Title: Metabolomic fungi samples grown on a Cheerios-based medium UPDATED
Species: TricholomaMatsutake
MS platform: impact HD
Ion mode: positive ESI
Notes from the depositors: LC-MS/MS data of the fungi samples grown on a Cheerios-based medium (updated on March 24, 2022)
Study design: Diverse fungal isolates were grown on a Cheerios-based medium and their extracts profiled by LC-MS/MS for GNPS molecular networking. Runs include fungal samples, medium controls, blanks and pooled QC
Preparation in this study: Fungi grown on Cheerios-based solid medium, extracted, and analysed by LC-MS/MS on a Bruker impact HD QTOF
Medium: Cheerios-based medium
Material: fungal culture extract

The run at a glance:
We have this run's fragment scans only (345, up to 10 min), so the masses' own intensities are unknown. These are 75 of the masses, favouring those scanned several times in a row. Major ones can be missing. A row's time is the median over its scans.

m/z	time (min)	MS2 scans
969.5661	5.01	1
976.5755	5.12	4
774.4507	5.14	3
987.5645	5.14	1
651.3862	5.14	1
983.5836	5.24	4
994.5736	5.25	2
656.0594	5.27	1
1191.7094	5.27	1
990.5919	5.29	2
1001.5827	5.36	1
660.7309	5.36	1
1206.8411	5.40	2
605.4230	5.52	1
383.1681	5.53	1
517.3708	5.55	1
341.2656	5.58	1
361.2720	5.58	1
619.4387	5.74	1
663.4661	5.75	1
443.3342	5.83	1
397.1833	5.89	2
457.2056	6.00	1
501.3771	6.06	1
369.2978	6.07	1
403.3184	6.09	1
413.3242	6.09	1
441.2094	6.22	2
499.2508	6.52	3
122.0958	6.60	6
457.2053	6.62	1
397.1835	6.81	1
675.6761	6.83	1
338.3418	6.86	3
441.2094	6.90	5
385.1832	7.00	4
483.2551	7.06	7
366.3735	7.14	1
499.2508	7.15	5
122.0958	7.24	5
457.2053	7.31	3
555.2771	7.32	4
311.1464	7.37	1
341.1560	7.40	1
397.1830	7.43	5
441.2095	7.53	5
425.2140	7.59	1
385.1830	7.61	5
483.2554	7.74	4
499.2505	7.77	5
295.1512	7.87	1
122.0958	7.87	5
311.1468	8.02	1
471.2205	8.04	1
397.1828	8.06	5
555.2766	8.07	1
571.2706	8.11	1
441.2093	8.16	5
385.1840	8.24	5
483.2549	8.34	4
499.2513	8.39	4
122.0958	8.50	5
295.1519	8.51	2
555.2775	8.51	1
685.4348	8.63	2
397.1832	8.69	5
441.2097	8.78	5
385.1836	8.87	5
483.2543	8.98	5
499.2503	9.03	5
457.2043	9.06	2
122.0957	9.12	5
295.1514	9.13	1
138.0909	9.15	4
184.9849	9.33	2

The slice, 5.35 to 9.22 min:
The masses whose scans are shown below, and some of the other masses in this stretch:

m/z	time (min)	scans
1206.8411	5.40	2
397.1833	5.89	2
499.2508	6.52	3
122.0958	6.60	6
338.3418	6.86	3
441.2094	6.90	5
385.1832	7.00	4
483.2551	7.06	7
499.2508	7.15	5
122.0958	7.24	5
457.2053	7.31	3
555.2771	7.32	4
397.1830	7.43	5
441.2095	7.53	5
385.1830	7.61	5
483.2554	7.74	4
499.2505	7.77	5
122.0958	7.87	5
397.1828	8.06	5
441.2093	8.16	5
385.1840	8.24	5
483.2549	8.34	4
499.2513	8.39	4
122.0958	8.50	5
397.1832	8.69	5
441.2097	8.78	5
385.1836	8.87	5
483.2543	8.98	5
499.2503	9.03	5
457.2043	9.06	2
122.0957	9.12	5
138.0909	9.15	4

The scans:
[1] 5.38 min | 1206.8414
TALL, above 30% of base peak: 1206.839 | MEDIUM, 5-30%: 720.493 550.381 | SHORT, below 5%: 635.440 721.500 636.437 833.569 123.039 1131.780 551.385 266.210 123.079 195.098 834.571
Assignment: Ion C61H112N11O13+, likely [M+H]+ of C61H111N11O13; structure open. Estimated probability 0.96. Class: Carboxylic acids and derivatives.
Ranked candidates for C61H111N11O13 [M+H]+:
  0.45 Trichopolyn I, CCCCCCCCC(C)C(=O)N1CCCC1C(=O)NC(CC(C)CC(O)CC(=O)CC)C(=O)NC(C)C(=O)NC(C)(C)C(=O)NC(C)(C)C(=O)NC(C(=O)NC(C)C(=O)NC(C)(C)C(=O)NC(C)(C)C(=O)NC(C)CN(C)CCO)C(C)CC
  0.55 something else

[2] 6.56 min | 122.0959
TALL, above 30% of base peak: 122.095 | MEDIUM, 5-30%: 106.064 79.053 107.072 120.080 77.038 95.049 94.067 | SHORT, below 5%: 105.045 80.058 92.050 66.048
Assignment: Ion C8H12N+, likely [M+H]+ of C8H11N; structure open. Estimated probability 0.88.
Annotated peaks:
  77.038 = C6H5+ (C2H7N lost)
  79.053 = C6H7+ (C2H5N lost)
  92.050 = C6H6N+ (C2H6 lost)
  106.064 = C7H8N+ (CH4 lost)
  107.072 = C7H9N+•
  122.095 = C8H12N+ precursor
Ranked candidates for C8H11N [M+H]+:
  0.21 2,4,6-Trimethylpyridine, Cc1cc(C)nc(C)c1
  0.04 3,5-Xylidine, Cc1cc(C)cc(N)c1
  0.03 2,3-Xylidine, Cc1cccc(N)c1C
  0.03 2,4-Dimethylaniline, Cc1ccc(N)c(C)c1
  0.69 something else

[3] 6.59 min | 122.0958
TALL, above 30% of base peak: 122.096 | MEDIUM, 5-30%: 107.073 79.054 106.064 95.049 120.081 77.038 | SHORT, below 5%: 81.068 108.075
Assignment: Ion C8H12N+, likely [M+H]+ of C8H11N; structure open. Estimated probability 0.89.
Annotated peaks:
  77.038 = C6H5+ (C2H7N lost)
  79.054 = C6H7+ (C2H5N lost)
  106.064 = C7H8N+ (CH4 lost)
  107.073 = C7H9N+•
  122.096 = C8H12N+ precursor
Ranked candidates for C8H11N [M+H]+:
  0.21 2,4,6-Trimethylpyridine, Cc1cc(C)nc(C)c1
  0.04 3,5-Xylidine, Cc1cc(C)cc(N)c1
  0.03 2,3-Xylidine, Cc1cccc(N)c1C
  0.03 2,4-Dimethylaniline, Cc1ccc(N)c(C)c1
  0.69 something else

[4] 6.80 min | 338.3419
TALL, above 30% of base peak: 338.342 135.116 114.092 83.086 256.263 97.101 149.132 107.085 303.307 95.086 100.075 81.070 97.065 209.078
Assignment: [M+H]+ of C22H43NO. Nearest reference: FA 22:1 amide; the fit is partial. (fatty acid amide).
Annotated peaks:
  81.070 = C6H9+
  83.086 = C6H11+
  95.086 = C7H11+
  97.065 = C6H9O+
  97.101 = C7H13+
  100.075 = C5H10NO+
  107.085 = C8H11+
  114.092 = C6H12NO+
  135.116 = C10H15+
  149.132 = C11H17+
  338.342 = C22H44NO+ precursor

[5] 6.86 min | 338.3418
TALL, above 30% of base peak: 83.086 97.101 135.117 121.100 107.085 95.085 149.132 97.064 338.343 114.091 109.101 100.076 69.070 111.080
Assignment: Ion formula C22H44NO+; adduct and structure open. Estimated probability 1.00. Class: Fatty Acyls.
Annotated peaks:
  69.070 = C5H9+
  83.086 = C6H11+
  95.085 = C7H11+
  97.064 = C6H9O+
  97.101 = C7H13+
  100.076 = C5H10NO+
  107.085 = C8H11+
  109.101 = C8H13+
  111.080 = C7H11O+
  114.091 = C6H12NO+
  121.100 = C9H13+
  135.117 = C10H15+
  149.132 = C11H17+
  338.343 = C22H44NO+ precursor

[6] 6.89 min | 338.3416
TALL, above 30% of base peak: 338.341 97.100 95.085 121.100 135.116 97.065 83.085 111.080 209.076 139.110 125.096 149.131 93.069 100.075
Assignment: Ion formula C22H44NO+; adduct and structure open. Estimated probability 1.00. Class: Fatty Acyls.
Annotated peaks:
  83.085 = C6H11+
  93.069 = C7H9+
  95.085 = C7H11+
  97.065 = C6H9O+
  97.100 = C7H13+
  100.075 = C5H10NO+
  111.080 = C7H11O+
  121.100 = C9H13+
  125.096 = C8H13O+
  135.116 = C10H15+
  139.110 = C9H15O+ (C13H29N lost)
  338.341 = C22H44NO+ precursor

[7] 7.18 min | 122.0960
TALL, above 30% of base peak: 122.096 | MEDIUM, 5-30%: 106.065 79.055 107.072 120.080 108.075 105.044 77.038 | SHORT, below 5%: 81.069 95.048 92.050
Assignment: Ion C8H12N+, likely [M+H]+ of C8H11N; structure open. Estimated probability 0.89.
Annotated peaks:
  77.038 = C6H5+ (C2H7N lost)
  79.055 = C6H7+ (C2H5N lost)
  81.069 = C6H9+ (C2H3N lost)
  92.050 = C6H6N+ (C2H6 lost)
  106.065 = C7H8N+ (CH4 lost)
  107.072 = C7H9N+•
  122.096 = C8H12N+ precursor
Ranked candidates for C8H11N [M+H]+:
  0.21 2,4,6-Trimethylpyridine, Cc1cc(C)nc(C)c1
  0.04 3,5-Xylidine, Cc1cc(C)cc(N)c1
  0.03 2,3-Xylidine, Cc1cccc(N)c1C
  0.03 2,4-Dimethylaniline, Cc1ccc(N)c(C)c1
  0.69 something else

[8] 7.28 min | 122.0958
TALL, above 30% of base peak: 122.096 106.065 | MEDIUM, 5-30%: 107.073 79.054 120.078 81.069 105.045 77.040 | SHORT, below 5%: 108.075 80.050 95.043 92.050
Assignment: Ion C8H12N+, likely [M+H]+ of C8H11N; structure open. Estimated probability 0.89.
Annotated peaks:
  79.054 = C6H7+ (C2H5N lost)
  80.050 = C5H6N+ (C3H6 lost)
  81.069 = C6H9+ (C2H3N lost)
  92.050 = C6H6N+ (C2H6 lost)
  106.065 = C7H8N+ (CH4 lost)
  107.073 = C7H9N+•
  122.096 = C8H12N+ precursor
Ranked candidates for C8H11N [M+H]+:
  0.21 2,4,6-Trimethylpyridine, Cc1cc(C)nc(C)c1
  0.04 3,5-Xylidine, Cc1cc(C)cc(N)c1
  0.03 2,3-Xylidine, Cc1cccc(N)c1C
  0.03 2,4-Dimethylaniline, Cc1ccc(N)c(C)c1
  0.69 something else

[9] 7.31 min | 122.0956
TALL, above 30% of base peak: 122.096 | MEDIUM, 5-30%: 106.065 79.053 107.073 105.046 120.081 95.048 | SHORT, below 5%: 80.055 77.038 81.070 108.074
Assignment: Ion formula C8H12N+; adduct and structure open. Estimated probability 0.92.
Annotated peaks:
  77.038 = C6H5+ (C2H7N lost)
  79.053 = C6H7+ (C2H5N lost)
  81.070 = C6H9+ (C2H3N lost)
  106.065 = C7H8N+ (CH4 lost)
  107.073 = C7H9N+•
  122.096 = C8H12N+ precursor

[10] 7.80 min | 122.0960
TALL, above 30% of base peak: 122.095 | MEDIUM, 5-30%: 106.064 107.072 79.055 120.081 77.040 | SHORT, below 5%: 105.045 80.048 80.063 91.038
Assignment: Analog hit: 3,4-Diaminotoluene | Cc1ccc(N)c(N)c1 | [M+H]+ | delta -0.9952 | +CH -N. Ion C8H12N+, neutral C8H11N. Treat the relationship as a lead only.
Annotated peaks:
  77.040 = C6H5+ (C2H7N lost)
  79.055 = C6H7+ (C2H5N lost)
  80.048 = C5H6N+ (C3H6 lost)
  106.064 = C7H8N+ (CH4 lost)
  107.072 = C7H9N+•
  122.095 = C8H12N+ precursor

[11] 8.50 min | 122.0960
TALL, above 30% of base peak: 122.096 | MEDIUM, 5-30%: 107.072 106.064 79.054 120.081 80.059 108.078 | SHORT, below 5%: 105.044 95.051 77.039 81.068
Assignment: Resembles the [M+H]+ spectrum of 3,5-Dimethylpyridine (Cc1cncc(C)c1, m/z 108.0808); the precursor differs by +CH2. Likely C8H11N, observed as [M+H]+. Reads as one more CH2 (methylated form or homolog). The formula is firmer than the structure.
Annotated peaks:
  77.039 = C6H5+ (C2H7N lost)
  79.054 = C6H7+ (C2H5N lost)
  106.064 = C7H8N+ (CH4 lost)
  107.072 = C7H9N+•
  122.096 = C8H12N+ precursor

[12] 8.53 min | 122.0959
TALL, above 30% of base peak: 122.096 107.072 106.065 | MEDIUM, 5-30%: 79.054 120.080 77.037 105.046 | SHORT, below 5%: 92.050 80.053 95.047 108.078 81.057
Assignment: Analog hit: 3,5-Dimethylpyridine | Cc1cncc(C)c1 | [M+H]+ | delta +14.0157 | +CH2. That gives C8H11N ([M+H]+). Likely change: one more CH2 (methylated form or homolog). The formula is firmer than the structure.
Annotated peaks:
  77.037 = C6H5+ (C2H7N lost)
  79.054 = C6H7+ (C2H5N lost)
  92.050 = C6H6N+ (C2H6 lost)
  106.065 = C7H8N+ (CH4 lost)
  107.072 = C7H9N+•
  122.096 = C8H12N+ precursor

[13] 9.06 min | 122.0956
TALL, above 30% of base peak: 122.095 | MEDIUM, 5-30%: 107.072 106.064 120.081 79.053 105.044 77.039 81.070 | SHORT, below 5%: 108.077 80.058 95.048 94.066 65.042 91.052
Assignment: Level 3: related to the [M+H]+ ion of 3,5-Dimethylpyridine, Cc1cncc(C)c1, with +CH2 (+14.0157 Da). Likely C8H11N, observed as [M+H]+. Most simply one more CH2 (methylated form or homolog), position undetermined. The scaffold is a hypothesis.
Annotated peaks:
  77.039 = C6H5+ (C2H7N lost)
  79.053 = C6H7+ (C2H5N lost)
  81.070 = C6H9+ (C2H3N lost)
  106.064 = C7H8N+ (CH4 lost)
  107.072 = C7H9N+•
  122.095 = C8H12N+ precursor

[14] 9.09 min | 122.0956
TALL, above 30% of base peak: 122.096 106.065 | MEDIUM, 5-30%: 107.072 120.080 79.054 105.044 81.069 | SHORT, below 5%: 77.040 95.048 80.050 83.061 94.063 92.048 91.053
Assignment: Ion formula C8H12N+; adduct and structure open. Estimated probability 0.92.
Annotated peaks:
  79.054 = C6H7+ (C2H5N lost)
  80.050 = C5H6N+ (C3H6 lost)
  81.069 = C6H9+ (C2H3N lost)
  91.053 = C7H7+ (CH5N lost)
  92.048 = C6H6N+ (C2H6 lost)
  106.065 = C7H8N+ (CH4 lost)
  107.072 = C7H9N+•
  122.096 = C8H12N+ precursor

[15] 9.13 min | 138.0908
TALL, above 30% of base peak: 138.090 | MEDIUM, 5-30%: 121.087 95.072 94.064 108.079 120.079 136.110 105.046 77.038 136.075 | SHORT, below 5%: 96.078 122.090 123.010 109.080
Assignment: Ion C8H12NO+, likely [M+H]+ of C8H11NO; structure open. Estimated probability 0.89.
Annotated peaks:
  77.038 = C6H5+ (C2H7NO lost)
  94.064 = C6H8N+ (C2H4O lost)
  108.079 = C7H10N+ (CH2O lost)
  120.079 = C8H10N+ (H2O lost)
  121.087 = C8H11N+•
  138.090 = C8H12NO+ precursor

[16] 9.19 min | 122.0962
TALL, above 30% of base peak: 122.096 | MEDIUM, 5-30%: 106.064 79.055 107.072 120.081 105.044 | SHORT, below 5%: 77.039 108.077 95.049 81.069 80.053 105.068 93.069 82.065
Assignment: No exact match. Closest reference: 3,5-Dimethylpyridine, Cc1cncc(C)c1 ([M+H]+ 108.0808), shifted by +14.0157 (+CH2). Ion C8H12N+, neutral C8H11N. Suggests one more CH2 (methylated form or homolog). The link is tentative.
Annotated peaks:
  77.039 = C6H5+ (C2H7N lost)
  79.055 = C6H7+ (C2H5N lost)
  81.069 = C6H9+ (C2H3N lost)
  82.065 = C5H8N+ (C3H4 lost)
  93.069 = C7H9+ (CH3N lost)
  106.064 = C7H8N+ (CH4 lost)
  107.072 = C7H9N+•
  122.096 = C8H12N+ precursor

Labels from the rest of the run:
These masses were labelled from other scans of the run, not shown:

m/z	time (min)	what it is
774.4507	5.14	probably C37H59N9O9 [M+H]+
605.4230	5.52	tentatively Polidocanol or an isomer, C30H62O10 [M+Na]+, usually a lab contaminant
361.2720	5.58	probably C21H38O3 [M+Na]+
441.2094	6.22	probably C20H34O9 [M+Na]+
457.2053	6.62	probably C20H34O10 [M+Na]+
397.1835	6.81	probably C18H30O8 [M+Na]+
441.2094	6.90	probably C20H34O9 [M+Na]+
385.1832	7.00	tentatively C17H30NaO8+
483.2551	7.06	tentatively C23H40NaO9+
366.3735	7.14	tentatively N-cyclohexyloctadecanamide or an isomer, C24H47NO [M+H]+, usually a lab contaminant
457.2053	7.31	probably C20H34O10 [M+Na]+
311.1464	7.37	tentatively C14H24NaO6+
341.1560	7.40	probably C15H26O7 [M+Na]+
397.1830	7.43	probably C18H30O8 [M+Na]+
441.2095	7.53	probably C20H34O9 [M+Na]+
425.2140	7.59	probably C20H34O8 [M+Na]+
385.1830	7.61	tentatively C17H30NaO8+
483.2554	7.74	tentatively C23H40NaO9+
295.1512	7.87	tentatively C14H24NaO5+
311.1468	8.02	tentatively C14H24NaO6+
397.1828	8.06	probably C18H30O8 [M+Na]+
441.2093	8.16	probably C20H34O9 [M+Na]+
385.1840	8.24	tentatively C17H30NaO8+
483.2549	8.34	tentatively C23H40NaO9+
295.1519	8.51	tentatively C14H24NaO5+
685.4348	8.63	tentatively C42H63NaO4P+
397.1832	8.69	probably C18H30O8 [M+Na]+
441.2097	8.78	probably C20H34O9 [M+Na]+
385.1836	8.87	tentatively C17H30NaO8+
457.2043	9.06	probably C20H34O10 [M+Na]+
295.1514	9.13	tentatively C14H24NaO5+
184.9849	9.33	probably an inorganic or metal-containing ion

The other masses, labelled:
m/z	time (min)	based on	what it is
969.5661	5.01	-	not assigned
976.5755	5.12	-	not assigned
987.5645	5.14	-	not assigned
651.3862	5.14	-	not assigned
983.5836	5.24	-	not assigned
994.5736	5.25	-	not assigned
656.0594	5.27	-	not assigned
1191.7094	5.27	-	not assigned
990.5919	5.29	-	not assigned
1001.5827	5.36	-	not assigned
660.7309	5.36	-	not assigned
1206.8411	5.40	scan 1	probably C61H111N11O13 [M+H]+
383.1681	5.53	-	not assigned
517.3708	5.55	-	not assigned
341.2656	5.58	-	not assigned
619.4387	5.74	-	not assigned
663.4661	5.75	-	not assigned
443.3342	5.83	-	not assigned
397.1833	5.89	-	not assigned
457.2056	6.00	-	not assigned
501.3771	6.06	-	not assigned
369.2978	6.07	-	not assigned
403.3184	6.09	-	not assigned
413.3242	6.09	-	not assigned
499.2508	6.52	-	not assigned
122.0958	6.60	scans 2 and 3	probably C8H11N [M+H]+
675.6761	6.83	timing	probably [2M+H]+ of the molecule that gives 338.3418 (tentatively FA 22:1 amide or an isomer), usually a lab contaminant
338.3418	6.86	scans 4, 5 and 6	tentatively FA 22:1 amide or an isomer, C22H43NO [M+H]+, usually a lab contaminant
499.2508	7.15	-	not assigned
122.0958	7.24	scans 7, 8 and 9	probably C8H11N [M+H]+
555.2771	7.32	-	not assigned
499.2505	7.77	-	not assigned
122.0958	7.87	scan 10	probably C8H11N [M+H]+
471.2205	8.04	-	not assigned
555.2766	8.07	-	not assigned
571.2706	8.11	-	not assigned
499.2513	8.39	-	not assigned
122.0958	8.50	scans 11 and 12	probably C8H11N [M+H]+
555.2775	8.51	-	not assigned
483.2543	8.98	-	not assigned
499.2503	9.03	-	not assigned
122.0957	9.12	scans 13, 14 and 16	probably C8H11N [M+H]+
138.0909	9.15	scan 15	probably C8H11NO [M+H]+

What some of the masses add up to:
- At 6.86 min, 2 masses probably come from one molecule, tentatively FA 22:1 amide or an isomer (C22H43NO), usually a lab contaminant: 338.3418 [M+H]+ and 675.6761 [2M+H]+.